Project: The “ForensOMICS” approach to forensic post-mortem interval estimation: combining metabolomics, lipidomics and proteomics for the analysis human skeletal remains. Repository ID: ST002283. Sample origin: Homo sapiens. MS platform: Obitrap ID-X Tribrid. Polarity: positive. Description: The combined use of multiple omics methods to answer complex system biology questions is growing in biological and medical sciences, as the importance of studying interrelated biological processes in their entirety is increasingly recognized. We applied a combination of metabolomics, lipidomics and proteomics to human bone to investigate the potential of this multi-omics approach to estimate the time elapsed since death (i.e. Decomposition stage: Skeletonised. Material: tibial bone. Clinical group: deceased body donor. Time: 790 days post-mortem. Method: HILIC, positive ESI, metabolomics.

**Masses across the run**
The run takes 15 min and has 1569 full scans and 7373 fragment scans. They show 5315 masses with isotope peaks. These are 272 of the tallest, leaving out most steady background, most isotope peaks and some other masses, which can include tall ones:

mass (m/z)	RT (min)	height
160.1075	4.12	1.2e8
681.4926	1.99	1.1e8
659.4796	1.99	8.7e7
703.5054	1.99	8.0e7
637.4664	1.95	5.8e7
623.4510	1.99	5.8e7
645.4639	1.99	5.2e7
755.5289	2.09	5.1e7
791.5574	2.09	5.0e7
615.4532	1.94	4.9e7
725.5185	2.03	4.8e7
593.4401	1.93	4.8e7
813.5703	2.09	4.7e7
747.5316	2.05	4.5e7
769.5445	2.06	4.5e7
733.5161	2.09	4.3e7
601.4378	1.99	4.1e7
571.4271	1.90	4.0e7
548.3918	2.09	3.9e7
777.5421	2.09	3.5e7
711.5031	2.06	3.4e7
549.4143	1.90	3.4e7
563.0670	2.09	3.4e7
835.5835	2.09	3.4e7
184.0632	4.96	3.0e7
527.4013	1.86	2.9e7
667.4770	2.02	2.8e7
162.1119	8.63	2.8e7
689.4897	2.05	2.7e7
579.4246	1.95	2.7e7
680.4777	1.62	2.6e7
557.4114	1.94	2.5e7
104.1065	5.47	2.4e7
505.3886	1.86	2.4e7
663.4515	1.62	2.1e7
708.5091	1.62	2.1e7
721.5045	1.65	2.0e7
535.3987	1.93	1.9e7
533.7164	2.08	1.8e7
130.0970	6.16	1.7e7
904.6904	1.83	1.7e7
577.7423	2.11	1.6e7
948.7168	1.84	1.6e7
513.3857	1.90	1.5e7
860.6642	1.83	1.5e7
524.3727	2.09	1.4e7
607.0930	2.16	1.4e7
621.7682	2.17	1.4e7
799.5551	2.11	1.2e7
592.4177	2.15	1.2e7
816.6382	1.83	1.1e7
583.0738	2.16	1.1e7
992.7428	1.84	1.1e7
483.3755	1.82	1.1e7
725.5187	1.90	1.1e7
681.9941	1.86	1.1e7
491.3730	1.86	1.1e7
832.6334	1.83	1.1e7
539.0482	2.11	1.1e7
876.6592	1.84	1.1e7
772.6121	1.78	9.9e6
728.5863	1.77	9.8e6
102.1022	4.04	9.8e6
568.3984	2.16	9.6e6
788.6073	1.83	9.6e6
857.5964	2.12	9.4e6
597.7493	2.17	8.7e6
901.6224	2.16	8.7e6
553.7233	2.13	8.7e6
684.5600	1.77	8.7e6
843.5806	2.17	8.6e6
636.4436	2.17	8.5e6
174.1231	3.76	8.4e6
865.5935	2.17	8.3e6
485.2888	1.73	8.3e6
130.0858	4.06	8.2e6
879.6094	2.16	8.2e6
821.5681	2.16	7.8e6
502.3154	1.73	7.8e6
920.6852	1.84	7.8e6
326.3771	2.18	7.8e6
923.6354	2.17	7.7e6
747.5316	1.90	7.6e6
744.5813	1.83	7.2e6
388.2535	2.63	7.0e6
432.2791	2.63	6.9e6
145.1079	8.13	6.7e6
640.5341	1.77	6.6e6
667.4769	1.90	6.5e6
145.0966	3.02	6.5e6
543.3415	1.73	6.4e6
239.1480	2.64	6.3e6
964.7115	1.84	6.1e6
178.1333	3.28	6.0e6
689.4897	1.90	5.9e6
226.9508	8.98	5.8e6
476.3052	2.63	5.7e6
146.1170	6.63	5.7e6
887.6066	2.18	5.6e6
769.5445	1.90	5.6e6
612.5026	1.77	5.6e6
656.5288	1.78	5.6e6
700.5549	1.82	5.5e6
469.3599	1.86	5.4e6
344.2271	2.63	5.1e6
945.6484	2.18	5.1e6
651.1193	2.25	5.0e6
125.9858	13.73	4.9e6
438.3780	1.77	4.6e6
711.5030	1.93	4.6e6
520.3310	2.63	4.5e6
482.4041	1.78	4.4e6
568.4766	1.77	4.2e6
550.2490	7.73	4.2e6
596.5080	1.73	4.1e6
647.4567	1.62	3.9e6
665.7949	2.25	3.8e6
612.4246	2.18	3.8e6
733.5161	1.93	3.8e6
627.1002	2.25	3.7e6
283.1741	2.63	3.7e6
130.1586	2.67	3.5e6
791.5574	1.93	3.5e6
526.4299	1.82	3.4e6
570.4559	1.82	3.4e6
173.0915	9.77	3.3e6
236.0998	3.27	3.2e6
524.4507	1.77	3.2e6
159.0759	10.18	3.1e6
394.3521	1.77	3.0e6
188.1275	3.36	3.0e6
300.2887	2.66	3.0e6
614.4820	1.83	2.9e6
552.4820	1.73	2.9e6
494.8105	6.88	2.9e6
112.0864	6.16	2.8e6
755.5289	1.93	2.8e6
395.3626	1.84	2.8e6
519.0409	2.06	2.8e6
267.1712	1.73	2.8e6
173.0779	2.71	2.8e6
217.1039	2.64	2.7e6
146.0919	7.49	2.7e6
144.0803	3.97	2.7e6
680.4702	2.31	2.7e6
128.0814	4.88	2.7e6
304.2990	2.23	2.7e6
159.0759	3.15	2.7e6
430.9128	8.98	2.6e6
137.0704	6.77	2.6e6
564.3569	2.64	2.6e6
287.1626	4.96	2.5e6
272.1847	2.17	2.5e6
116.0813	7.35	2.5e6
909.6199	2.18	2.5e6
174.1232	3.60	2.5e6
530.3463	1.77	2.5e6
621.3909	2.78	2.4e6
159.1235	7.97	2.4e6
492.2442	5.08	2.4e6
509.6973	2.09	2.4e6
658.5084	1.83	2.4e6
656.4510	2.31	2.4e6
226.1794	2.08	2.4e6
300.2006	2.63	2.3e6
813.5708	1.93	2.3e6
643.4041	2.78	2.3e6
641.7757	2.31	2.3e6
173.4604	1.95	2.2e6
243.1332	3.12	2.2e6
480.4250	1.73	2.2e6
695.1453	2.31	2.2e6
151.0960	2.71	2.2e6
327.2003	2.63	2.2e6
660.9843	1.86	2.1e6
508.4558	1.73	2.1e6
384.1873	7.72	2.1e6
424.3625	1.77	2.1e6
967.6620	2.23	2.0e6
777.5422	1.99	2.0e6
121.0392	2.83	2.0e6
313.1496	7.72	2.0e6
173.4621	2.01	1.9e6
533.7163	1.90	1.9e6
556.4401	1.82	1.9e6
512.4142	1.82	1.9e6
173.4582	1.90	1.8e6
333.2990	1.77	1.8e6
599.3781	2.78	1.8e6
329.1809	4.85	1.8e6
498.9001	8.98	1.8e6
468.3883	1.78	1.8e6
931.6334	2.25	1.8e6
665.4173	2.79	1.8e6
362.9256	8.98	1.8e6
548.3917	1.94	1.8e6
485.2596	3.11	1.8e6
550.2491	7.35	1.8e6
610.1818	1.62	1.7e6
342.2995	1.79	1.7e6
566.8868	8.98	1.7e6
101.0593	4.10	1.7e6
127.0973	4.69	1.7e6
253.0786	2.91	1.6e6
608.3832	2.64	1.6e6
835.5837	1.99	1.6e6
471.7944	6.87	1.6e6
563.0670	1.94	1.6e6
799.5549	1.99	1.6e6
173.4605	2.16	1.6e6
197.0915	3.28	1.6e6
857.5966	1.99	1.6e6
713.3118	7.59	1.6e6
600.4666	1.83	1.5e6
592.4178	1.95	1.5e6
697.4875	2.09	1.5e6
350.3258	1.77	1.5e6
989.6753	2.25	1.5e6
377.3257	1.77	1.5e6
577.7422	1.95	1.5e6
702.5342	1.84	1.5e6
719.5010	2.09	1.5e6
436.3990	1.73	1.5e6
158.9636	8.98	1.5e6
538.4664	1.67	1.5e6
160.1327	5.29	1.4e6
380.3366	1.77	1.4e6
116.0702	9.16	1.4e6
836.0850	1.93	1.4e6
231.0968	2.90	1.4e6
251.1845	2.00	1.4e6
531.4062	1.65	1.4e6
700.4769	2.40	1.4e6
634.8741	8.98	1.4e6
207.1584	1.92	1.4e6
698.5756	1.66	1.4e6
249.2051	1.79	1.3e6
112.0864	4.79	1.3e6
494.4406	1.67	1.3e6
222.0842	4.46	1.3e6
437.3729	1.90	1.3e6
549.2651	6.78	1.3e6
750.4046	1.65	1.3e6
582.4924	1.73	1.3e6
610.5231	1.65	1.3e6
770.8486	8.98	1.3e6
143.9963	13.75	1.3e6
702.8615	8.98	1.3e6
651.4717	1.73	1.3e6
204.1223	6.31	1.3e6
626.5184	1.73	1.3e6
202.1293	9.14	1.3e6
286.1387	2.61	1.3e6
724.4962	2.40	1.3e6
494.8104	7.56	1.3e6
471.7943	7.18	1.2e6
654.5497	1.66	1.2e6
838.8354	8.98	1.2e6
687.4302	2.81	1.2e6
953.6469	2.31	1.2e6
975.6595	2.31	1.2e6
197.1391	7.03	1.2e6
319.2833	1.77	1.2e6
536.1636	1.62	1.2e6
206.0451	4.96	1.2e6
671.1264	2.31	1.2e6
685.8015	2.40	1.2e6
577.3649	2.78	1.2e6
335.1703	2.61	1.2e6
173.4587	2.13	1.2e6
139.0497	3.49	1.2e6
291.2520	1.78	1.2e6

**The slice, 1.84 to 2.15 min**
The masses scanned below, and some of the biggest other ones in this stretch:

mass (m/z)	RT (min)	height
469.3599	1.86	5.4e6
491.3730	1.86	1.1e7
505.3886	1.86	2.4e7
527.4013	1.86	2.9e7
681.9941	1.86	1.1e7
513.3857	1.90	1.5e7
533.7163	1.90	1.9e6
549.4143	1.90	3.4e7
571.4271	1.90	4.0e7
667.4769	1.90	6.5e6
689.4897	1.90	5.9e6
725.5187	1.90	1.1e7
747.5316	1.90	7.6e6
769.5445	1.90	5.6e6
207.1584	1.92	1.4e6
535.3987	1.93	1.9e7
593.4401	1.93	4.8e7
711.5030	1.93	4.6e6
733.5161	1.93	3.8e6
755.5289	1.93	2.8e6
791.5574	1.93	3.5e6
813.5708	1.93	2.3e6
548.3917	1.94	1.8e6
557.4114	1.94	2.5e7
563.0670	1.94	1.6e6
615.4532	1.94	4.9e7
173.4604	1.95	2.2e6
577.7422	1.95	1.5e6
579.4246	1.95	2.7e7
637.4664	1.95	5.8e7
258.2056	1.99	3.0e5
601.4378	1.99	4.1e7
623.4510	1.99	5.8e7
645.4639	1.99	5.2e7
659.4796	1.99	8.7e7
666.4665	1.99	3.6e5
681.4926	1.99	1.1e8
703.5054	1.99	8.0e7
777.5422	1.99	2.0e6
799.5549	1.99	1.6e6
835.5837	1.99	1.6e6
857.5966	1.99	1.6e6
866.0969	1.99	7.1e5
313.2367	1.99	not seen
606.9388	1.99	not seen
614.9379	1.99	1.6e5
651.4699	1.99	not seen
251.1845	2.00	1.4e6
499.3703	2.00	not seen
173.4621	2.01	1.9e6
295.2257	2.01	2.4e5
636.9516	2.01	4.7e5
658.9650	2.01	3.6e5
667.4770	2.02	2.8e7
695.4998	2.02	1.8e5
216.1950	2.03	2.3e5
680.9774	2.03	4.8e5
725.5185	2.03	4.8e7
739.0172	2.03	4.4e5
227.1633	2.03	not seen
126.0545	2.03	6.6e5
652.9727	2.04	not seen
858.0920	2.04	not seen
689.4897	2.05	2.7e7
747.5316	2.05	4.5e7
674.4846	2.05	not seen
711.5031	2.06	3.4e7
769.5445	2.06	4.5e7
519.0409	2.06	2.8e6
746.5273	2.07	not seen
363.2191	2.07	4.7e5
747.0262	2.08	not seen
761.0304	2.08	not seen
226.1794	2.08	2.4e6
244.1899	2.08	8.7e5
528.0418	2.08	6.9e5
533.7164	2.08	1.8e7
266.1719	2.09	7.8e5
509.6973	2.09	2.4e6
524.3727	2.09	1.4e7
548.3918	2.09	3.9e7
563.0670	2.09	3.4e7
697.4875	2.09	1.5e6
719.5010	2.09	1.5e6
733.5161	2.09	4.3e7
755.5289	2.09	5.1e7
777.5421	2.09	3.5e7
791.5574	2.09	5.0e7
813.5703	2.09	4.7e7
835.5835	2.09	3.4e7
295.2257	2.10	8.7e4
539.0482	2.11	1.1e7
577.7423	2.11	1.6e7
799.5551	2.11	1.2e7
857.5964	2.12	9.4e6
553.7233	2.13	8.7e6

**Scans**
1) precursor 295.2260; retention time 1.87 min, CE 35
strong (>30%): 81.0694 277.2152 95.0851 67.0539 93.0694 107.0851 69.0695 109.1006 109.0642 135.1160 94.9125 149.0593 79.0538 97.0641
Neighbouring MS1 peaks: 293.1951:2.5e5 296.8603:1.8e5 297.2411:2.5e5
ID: The ion is C18H31O3+. (p = 1.00)

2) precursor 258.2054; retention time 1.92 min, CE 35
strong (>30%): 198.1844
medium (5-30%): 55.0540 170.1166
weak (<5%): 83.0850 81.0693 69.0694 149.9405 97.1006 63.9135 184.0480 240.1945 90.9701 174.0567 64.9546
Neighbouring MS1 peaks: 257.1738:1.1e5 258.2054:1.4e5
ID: Ion C14H28NO3+, likely [M+H]+ of C14H27NO3; structure open. (p = 0.97).
Structure candidates for C14H27NO3 [M+H]+, most likely first:
  12-acetamidododecanoic acid, CC(=O)NCCCCCCCCCCCC(=O)O 16%
  something else 84%

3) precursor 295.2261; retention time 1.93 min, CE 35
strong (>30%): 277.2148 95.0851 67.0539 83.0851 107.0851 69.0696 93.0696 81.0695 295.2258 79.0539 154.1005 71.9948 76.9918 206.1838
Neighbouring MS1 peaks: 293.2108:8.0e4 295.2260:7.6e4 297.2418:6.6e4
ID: Assigned product ions: 277.2148 C18H29O2+, 95.0851 C7H11+, 83.0851 C6H11+, 67.0539 C5H7+. The ion is C18H31O3+. (p = 0.99)

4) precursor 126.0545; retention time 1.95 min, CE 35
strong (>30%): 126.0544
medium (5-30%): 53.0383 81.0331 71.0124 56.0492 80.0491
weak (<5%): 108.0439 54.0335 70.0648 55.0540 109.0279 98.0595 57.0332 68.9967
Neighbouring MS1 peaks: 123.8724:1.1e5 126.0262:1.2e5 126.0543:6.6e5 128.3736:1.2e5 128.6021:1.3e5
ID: The ion is C6H8NO2+. (p = 1.00)

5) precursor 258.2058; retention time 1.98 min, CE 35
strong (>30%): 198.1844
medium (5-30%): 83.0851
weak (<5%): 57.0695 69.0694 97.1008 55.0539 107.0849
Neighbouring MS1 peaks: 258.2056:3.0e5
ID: Ion C14H28NO3+, likely [M+H]+ of C14H27NO3; structure open. (p = 0.98).
Structure candidates for C14H27NO3 [M+H]+, most likely first:
  12-acetamidododecanoic acid, CC(=O)NCCCCCCCCCCCC(=O)O 17%
  something else 83%

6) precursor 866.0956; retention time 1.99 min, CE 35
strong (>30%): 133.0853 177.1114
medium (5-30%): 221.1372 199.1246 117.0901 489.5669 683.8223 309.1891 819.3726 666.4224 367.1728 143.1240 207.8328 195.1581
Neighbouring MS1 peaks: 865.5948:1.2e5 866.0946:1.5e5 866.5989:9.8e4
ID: Formula: undetermined. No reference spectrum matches. The spectrum may be mixed.

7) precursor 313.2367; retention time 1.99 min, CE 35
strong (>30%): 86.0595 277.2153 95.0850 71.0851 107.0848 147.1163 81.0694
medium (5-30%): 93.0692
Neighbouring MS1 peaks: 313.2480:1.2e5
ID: Losses from the precursor: 2 H2O to 277.2153. The ion is C18H33O4+. This scan alone may not settle the call. (p = 0.96)

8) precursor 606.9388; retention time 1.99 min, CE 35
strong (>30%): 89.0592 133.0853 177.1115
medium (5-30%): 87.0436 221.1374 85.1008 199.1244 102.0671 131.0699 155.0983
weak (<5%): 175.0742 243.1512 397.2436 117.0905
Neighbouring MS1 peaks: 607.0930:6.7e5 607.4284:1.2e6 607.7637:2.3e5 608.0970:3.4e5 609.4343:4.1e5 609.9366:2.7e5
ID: Formula: undetermined. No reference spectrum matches.

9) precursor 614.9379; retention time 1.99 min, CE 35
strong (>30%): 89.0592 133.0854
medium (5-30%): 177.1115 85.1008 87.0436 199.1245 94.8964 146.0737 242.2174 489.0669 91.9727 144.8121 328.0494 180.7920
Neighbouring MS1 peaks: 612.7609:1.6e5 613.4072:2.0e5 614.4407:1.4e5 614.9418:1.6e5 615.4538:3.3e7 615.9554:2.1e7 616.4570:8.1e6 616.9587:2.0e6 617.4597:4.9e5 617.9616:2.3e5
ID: Formula: undetermined. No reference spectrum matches. The spectrum may be mixed.

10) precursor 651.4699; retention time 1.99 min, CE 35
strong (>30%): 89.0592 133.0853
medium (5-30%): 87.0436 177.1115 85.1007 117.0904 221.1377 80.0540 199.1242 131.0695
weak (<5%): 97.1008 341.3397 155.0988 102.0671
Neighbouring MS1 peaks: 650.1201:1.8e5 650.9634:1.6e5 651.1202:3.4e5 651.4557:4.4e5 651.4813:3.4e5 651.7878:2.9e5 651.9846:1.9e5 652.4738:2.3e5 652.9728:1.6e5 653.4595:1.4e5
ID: Formula: undetermined. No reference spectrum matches.

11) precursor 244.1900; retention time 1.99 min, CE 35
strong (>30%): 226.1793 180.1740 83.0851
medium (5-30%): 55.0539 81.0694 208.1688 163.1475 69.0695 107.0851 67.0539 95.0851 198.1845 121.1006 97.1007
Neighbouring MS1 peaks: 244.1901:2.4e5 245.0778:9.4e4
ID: Ion C13H26NO3+, likely [M+H]+ of C13H25NO3; structure open. (p = 0.96).
Structure candidates for C13H25NO3 [M+H]+, most likely first:
  13-amino-13-oxotridecanoic acid, NC(=O)CCCCCCCCCCCC(=O)O (in silico) 21%
  something else 79%

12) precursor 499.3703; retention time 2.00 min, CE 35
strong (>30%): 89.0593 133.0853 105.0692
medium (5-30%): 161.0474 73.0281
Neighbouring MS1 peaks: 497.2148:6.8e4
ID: Formula: undetermined. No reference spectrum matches.

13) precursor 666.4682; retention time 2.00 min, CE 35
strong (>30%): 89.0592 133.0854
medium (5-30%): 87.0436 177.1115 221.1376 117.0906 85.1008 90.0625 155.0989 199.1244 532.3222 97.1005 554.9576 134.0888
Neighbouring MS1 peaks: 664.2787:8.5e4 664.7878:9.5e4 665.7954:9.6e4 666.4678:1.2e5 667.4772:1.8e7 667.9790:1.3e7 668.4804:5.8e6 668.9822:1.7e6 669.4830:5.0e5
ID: Formula: undetermined. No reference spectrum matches.

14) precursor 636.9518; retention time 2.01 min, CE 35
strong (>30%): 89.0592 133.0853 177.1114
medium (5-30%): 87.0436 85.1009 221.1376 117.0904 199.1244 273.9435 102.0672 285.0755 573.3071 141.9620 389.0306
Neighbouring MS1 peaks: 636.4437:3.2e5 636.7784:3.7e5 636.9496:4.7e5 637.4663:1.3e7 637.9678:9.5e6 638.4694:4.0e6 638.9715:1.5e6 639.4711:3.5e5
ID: Formula: undetermined. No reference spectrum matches. The spectrum may be mixed.

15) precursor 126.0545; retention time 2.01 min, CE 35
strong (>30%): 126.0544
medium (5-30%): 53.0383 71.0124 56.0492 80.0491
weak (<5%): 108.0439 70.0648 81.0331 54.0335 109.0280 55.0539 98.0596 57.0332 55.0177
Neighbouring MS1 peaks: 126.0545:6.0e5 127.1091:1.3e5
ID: The ion is C6H8NO2+. (p = 1.00)

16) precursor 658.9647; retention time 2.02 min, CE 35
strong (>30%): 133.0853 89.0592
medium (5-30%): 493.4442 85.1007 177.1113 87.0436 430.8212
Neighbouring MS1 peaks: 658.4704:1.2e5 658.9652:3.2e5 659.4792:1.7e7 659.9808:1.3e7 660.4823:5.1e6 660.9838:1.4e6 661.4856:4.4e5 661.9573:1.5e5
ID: Formula: undetermined. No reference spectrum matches. The spectrum may be mixed.

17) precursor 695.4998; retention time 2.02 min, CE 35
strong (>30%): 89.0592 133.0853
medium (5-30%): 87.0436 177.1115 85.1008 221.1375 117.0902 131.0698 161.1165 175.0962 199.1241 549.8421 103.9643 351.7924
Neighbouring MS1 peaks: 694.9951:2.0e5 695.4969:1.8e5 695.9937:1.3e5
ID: Formula: undetermined. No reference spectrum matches. The spectrum may be mixed.

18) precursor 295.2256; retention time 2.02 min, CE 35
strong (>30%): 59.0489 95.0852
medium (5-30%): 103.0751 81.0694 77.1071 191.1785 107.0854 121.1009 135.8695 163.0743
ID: Peaks explained: 191.1785 C14H23+, 107.0854 C8H11+, 103.0751 C5H11O2+, 95.0852 C7H11+, 81.0694 C6H9+, 59.0489 C3H7O+. The ion is C18H31O3+. (p = 0.97).
Structure candidates for C18H30O3 [M+H]+, most likely first:
  CC1(C)OC2CC3C(C)(C)CCCC3(C)C(C=O)C2(C)O1 32%
  COC(=O)C1(C)CCCC2(C)C3CCCOC3(C)CCC12 5%
  CC1(C)OCC2=CCC3C(C)(C)C(O)CCC3(C)C2CO1 5%
  something else 58%

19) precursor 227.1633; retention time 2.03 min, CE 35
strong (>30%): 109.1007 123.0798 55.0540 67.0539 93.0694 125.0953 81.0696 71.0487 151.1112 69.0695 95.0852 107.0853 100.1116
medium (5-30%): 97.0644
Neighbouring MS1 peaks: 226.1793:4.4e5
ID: Ion C13H23O3+, likely [M+H]+ of C13H22O3; structure open. (p = 0.85)

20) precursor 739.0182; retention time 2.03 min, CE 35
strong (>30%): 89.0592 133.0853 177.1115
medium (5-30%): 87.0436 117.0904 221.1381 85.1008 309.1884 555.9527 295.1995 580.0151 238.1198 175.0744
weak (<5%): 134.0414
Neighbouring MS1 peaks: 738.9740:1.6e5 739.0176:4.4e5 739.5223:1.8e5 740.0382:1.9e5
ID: Reads as multiply charged ion. This ion alone may not settle the call. (p = 0.90)

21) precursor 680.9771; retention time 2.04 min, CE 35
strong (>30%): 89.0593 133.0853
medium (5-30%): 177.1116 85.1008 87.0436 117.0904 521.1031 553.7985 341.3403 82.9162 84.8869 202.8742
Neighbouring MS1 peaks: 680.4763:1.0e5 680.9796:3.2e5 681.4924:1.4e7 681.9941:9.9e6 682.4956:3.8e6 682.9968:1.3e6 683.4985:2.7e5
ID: Formula: undetermined. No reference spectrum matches. The spectrum may be mixed.

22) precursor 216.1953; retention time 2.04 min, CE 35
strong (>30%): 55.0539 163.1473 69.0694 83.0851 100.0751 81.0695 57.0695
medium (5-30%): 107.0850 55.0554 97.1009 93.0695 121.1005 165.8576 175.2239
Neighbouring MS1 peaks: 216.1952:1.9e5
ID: The ion is C12H26NO2+. (p = 1.00)

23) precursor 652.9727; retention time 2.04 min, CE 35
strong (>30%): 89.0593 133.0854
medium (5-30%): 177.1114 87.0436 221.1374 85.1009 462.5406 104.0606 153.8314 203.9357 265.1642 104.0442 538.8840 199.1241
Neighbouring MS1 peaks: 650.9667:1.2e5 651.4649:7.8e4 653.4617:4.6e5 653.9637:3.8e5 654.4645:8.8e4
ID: Formula: undetermined. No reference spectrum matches.

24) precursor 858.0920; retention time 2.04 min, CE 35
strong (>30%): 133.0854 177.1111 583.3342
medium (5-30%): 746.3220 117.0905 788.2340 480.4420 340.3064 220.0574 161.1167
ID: Formula: undetermined. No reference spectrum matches.

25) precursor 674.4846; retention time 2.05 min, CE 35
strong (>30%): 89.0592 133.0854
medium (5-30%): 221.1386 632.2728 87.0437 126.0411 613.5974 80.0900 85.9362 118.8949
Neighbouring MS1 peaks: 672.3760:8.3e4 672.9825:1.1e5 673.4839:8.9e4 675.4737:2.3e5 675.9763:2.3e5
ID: Formula: undetermined. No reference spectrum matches.

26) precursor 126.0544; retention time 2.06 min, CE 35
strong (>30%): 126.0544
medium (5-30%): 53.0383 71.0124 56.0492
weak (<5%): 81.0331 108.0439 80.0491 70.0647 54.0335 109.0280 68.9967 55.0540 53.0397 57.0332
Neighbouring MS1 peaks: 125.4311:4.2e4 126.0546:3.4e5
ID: Fragments: 71.0124 C3H3O2+, 53.0383 C4H5+. The ion is C6H8NO2+. (p = 1.00)

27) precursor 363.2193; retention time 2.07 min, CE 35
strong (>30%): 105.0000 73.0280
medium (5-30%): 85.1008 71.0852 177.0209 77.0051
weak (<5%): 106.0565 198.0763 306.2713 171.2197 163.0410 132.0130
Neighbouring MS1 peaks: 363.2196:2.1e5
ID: Ion formula probably C18H35O5S+. This scan alone may not settle the call. (p = 0.78).
Structure candidates for C18H34O5S [M+H]+, most likely first:
  CCCCCCCCCCCCOC(=O)CCS(=O)CCC(=O)O (in silico) 12%
  something else 88%

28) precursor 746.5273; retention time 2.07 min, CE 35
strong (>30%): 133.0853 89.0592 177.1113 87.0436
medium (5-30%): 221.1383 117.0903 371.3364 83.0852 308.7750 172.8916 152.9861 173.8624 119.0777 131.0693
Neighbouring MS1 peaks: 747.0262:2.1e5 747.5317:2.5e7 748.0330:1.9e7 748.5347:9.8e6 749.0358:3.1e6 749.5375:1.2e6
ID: Formula: undetermined. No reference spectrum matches.

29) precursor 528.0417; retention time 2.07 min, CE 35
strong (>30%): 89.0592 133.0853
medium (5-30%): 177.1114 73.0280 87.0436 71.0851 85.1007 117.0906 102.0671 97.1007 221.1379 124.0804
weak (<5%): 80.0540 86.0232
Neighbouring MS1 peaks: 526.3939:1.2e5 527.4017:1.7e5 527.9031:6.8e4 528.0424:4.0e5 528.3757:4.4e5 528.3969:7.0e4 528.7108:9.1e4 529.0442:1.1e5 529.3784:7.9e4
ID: Reads as multiply charged ion. This ion alone may not settle the call. (p = 0.90) The spectrum may be mixed.

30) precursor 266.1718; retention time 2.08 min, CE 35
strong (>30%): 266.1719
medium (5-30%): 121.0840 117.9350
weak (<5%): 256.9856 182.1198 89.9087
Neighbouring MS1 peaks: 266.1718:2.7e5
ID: Elutes with scan 11, and the two masses fit one molecule, C13H25NO3, as [M+H]+ there and [M+Na]+ here. So this ion is probably C13H25NNaO3+.

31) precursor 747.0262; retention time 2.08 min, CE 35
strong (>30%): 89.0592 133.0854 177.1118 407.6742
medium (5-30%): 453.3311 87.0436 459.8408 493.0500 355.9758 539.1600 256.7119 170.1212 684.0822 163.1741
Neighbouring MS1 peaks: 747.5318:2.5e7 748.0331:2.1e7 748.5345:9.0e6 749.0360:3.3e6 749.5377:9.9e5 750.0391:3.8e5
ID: Formula: undetermined. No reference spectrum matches.

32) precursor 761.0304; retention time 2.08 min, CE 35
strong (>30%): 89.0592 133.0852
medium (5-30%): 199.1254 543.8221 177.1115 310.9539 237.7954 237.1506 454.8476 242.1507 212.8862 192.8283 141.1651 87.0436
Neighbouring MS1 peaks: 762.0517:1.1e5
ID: Formula: undetermined. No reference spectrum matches.

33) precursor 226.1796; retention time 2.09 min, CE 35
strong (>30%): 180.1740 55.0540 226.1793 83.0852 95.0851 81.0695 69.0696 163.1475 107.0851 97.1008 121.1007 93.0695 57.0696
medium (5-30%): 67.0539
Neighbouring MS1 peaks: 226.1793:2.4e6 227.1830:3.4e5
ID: Appears at about the same time as scan 11, and together they fit one molecule, C13H25NO3, as [M+H]+ there and [M+H-H2O]+ here. So this ion is probably C13H24NO2+.

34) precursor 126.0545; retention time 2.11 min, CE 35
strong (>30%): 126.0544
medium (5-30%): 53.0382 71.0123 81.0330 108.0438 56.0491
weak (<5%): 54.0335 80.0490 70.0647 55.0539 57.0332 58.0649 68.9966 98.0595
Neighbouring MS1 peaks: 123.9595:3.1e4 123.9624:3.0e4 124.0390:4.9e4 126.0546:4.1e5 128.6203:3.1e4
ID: Fragment formulas: 71.0123 C3H3O2+, 53.0382 C4H5+. Ion C6H8NO2+, likely [M+H]+ of C6H7NO2; structure open. (p = 0.99).
Structure candidates for C6H7NO2 [M+H]+, most likely first:
  2-methyl-4H-1,4-oxazepin-5-one, CC1=CNC(=O)C=CO1 6%
  Cc1occc(=O)c1N (in silico) 4%
  Cc1c(N)occc1=O (in silico) 3%
  something else 87%

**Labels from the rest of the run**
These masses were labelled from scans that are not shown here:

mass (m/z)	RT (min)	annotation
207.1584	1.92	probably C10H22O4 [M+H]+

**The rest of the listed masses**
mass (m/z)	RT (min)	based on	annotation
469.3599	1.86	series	likely a PEG-type polymer or detergent, one of a series 44.026 Da apart in neutral mass
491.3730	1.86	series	likely a PEG-type polymer or detergent, one of a series 44.026 Da apart in neutral mass
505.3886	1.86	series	likely a PEG-type polymer or detergent, one of a series 44.026 Da apart in neutral mass
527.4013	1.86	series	likely a PEG-type polymer or detergent, one of a series 44.026 Da apart in neutral mass
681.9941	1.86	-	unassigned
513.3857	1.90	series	likely a PEG-type polymer or detergent, one of a series 44.026 Da apart in neutral mass
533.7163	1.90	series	likely a PEG-type polymer or detergent, one of a series 44.026 Da apart in neutral mass
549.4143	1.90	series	likely a PEG-type polymer or detergent, one of a series 44.026 Da apart in neutral mass
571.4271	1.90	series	likely a PEG-type polymer or detergent, one of a series 44.026 Da apart in neutral mass
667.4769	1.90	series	likely a PEG-type polymer or detergent, one of a series 44.026 Da apart in neutral mass
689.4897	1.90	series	likely a PEG-type polymer or detergent, one of a series 44.026 Da apart in neutral mass
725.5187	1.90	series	likely a PEG-type polymer or detergent, one of a series 44.026 Da apart in neutral mass
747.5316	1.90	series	likely a PEG-type polymer or detergent, one of a series 44.026 Da apart in neutral mass
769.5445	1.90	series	likely a PEG-type polymer or detergent, one of a series 44.026 Da apart in neutral mass
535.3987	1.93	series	likely a PEG-type polymer or detergent, one of a series 44.026 Da apart in neutral mass
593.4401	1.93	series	likely a PEG-type polymer or detergent, one of a series 44.026 Da apart in neutral mass
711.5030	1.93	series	likely a PEG-type polymer or detergent, one of a series 44.026 Da apart in neutral mass
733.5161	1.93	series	likely a PEG-type polymer or detergent, one of a series 44.026 Da apart in neutral mass
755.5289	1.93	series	likely a PEG-type polymer or detergent, one of a series 44.026 Da apart in neutral mass
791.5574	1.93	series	likely a PEG-type polymer or detergent, one of a series 44.026 Da apart in neutral mass
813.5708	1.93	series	likely a PEG-type polymer or detergent, one of a series 44.026 Da apart in neutral mass
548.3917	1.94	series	likely a PEG-type polymer or detergent, one of a series 44.026 Da apart in neutral mass
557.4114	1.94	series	likely a PEG-type polymer or detergent, one of a series 44.026 Da apart in neutral mass
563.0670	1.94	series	likely a PEG-type polymer or detergent, one of a series 44.026 Da apart in neutral mass
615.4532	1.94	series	likely a PEG-type polymer or detergent, one of a series 44.026 Da apart in neutral mass
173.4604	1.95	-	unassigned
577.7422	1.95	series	likely a PEG-type polymer or detergent, one of a series 44.026 Da apart in neutral mass
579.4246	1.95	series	likely a PEG-type polymer or detergent, one of a series 44.026 Da apart in neutral mass
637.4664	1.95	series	likely a PEG-type polymer or detergent, one of a series 44.026 Da apart in neutral mass
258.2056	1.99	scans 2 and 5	probably C14H27NO3 [M+H]+
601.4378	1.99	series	likely a PEG-type polymer or detergent, one of a series 44.026 Da apart in neutral mass
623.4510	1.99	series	likely a PEG-type polymer or detergent, one of a series 44.026 Da apart in neutral mass
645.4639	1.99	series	likely a PEG-type polymer or detergent, one of a series 44.026 Da apart in neutral mass
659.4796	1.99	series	likely a PEG-type polymer or detergent, one of a series 44.026 Da apart in neutral mass
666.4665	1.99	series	likely a PEG-type polymer or detergent, one of a series 44.026 Da apart in neutral mass
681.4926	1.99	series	likely a PEG-type polymer or detergent, one of a series 44.026 Da apart in neutral mass
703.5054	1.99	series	likely a PEG-type polymer or detergent, one of a series 44.026 Da apart in neutral mass
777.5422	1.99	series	likely a PEG-type polymer or detergent, one of a series 44.026 Da apart in neutral mass
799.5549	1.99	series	likely a PEG-type polymer or detergent, one of a series 44.026 Da apart in neutral mass
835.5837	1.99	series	likely a PEG-type polymer or detergent, one of a series 44.026 Da apart in neutral mass
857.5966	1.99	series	likely a PEG-type polymer or detergent, one of a series 44.026 Da apart in neutral mass
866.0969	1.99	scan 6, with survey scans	probably an isotope peak of 865.5958
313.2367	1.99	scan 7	probably C18H33O4+ (not in the survey scan, so doubtful)
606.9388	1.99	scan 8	unassigned
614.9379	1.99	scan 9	unassigned
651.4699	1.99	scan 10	unassigned
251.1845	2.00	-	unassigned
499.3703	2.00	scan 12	unassigned
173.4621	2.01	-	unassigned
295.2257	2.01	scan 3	C18H31O3+
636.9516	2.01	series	likely a PEG-type polymer or detergent, one of a series 44.026 Da apart in neutral mass
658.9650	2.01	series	likely a PEG-type polymer or detergent, one of a series 44.026 Da apart in neutral mass
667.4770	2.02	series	likely a PEG-type polymer or detergent, one of a series 44.026 Da apart in neutral mass
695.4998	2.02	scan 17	unassigned
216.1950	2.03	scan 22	C12H26NO2+
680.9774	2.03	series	likely a PEG-type polymer or detergent, one of a series 44.026 Da apart in neutral mass
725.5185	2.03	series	likely a PEG-type polymer or detergent, one of a series 44.026 Da apart in neutral mass
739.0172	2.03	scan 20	probably a multiply charged ion, in a PEG-type series, so probably a contaminant
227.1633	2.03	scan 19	probably C13H22O3 [M+H]+ (not in the survey scan, so doubtful)
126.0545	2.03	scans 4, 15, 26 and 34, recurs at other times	probably C6H7NO2 [M+H]+ (perhaps background, or a peak's tail)
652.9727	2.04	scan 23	unassigned
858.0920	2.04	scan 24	unassigned
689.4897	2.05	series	likely a PEG-type polymer or detergent, one of a series 44.026 Da apart in neutral mass
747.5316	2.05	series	likely a PEG-type polymer or detergent, one of a series 44.026 Da apart in neutral mass
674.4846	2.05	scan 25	unassigned
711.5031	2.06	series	likely a PEG-type polymer or detergent, one of a series 44.026 Da apart in neutral mass
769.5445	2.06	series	likely a PEG-type polymer or detergent, one of a series 44.026 Da apart in neutral mass
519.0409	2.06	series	likely a PEG-type polymer or detergent, one of a series 44.026 Da apart in neutral mass
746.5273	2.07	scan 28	unassigned
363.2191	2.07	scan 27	tentatively C18H35O5S+
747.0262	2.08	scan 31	unassigned
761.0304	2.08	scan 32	unassigned
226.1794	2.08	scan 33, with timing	probably [M+H-H2O]+ of the molecule that gives 244.1899 (C13H25NO3)
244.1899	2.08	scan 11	probably C13H25NO3 [M+H]+
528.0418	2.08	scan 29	probably a multiply charged ion, in a PEG-type series, so probably a contaminant
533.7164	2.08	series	likely a PEG-type polymer or detergent, one of a series 44.026 Da apart in neutral mass
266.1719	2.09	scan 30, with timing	probably [M+Na]+ of the molecule that gives 244.1899 (C13H25NO3)
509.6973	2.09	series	likely a PEG-type polymer or detergent, one of a series 44.026 Da apart in neutral mass
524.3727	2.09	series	likely a PEG-type polymer or detergent, one of a series 44.026 Da apart in neutral mass
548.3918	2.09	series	likely a PEG-type polymer or detergent, one of a series 44.026 Da apart in neutral mass
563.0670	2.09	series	likely a PEG-type polymer or detergent, one of a series 44.026 Da apart in neutral mass
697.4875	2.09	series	likely a PEG-type polymer or detergent, one of a series 44.026 Da apart in neutral mass
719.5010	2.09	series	likely a PEG-type polymer or detergent, one of a series 44.026 Da apart in neutral mass
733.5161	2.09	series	likely a PEG-type polymer or detergent, one of a series 44.026 Da apart in neutral mass
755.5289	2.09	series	likely a PEG-type polymer or detergent, one of a series 44.026 Da apart in neutral mass
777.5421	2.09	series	likely a PEG-type polymer or detergent, one of a series 44.026 Da apart in neutral mass
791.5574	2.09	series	likely a PEG-type polymer or detergent, one of a series 44.026 Da apart in neutral mass
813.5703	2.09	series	likely a PEG-type polymer or detergent, one of a series 44.026 Da apart in neutral mass
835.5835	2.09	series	likely a PEG-type polymer or detergent, one of a series 44.026 Da apart in neutral mass
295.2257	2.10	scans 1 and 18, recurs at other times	C18H31O3+ (perhaps background, or a peak's tail)
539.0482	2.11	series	likely a PEG-type polymer or detergent, one of a series 44.026 Da apart in neutral mass
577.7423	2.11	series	likely a PEG-type polymer or detergent, one of a series 44.026 Da apart in neutral mass
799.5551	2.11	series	likely a PEG-type polymer or detergent, one of a series 44.026 Da apart in neutral mass
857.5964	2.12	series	likely a PEG-type polymer or detergent, one of a series 44.026 Da apart in neutral mass
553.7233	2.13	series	likely a PEG-type polymer or detergent, one of a series 44.026 Da apart in neutral mass

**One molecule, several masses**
- At 2.08 min, 3 masses probably come from one molecule, C13H25NO3: 244.1899 [M+H]+, 266.1719 [M+Na]+ and 226.1794 [M+H-H2O]+.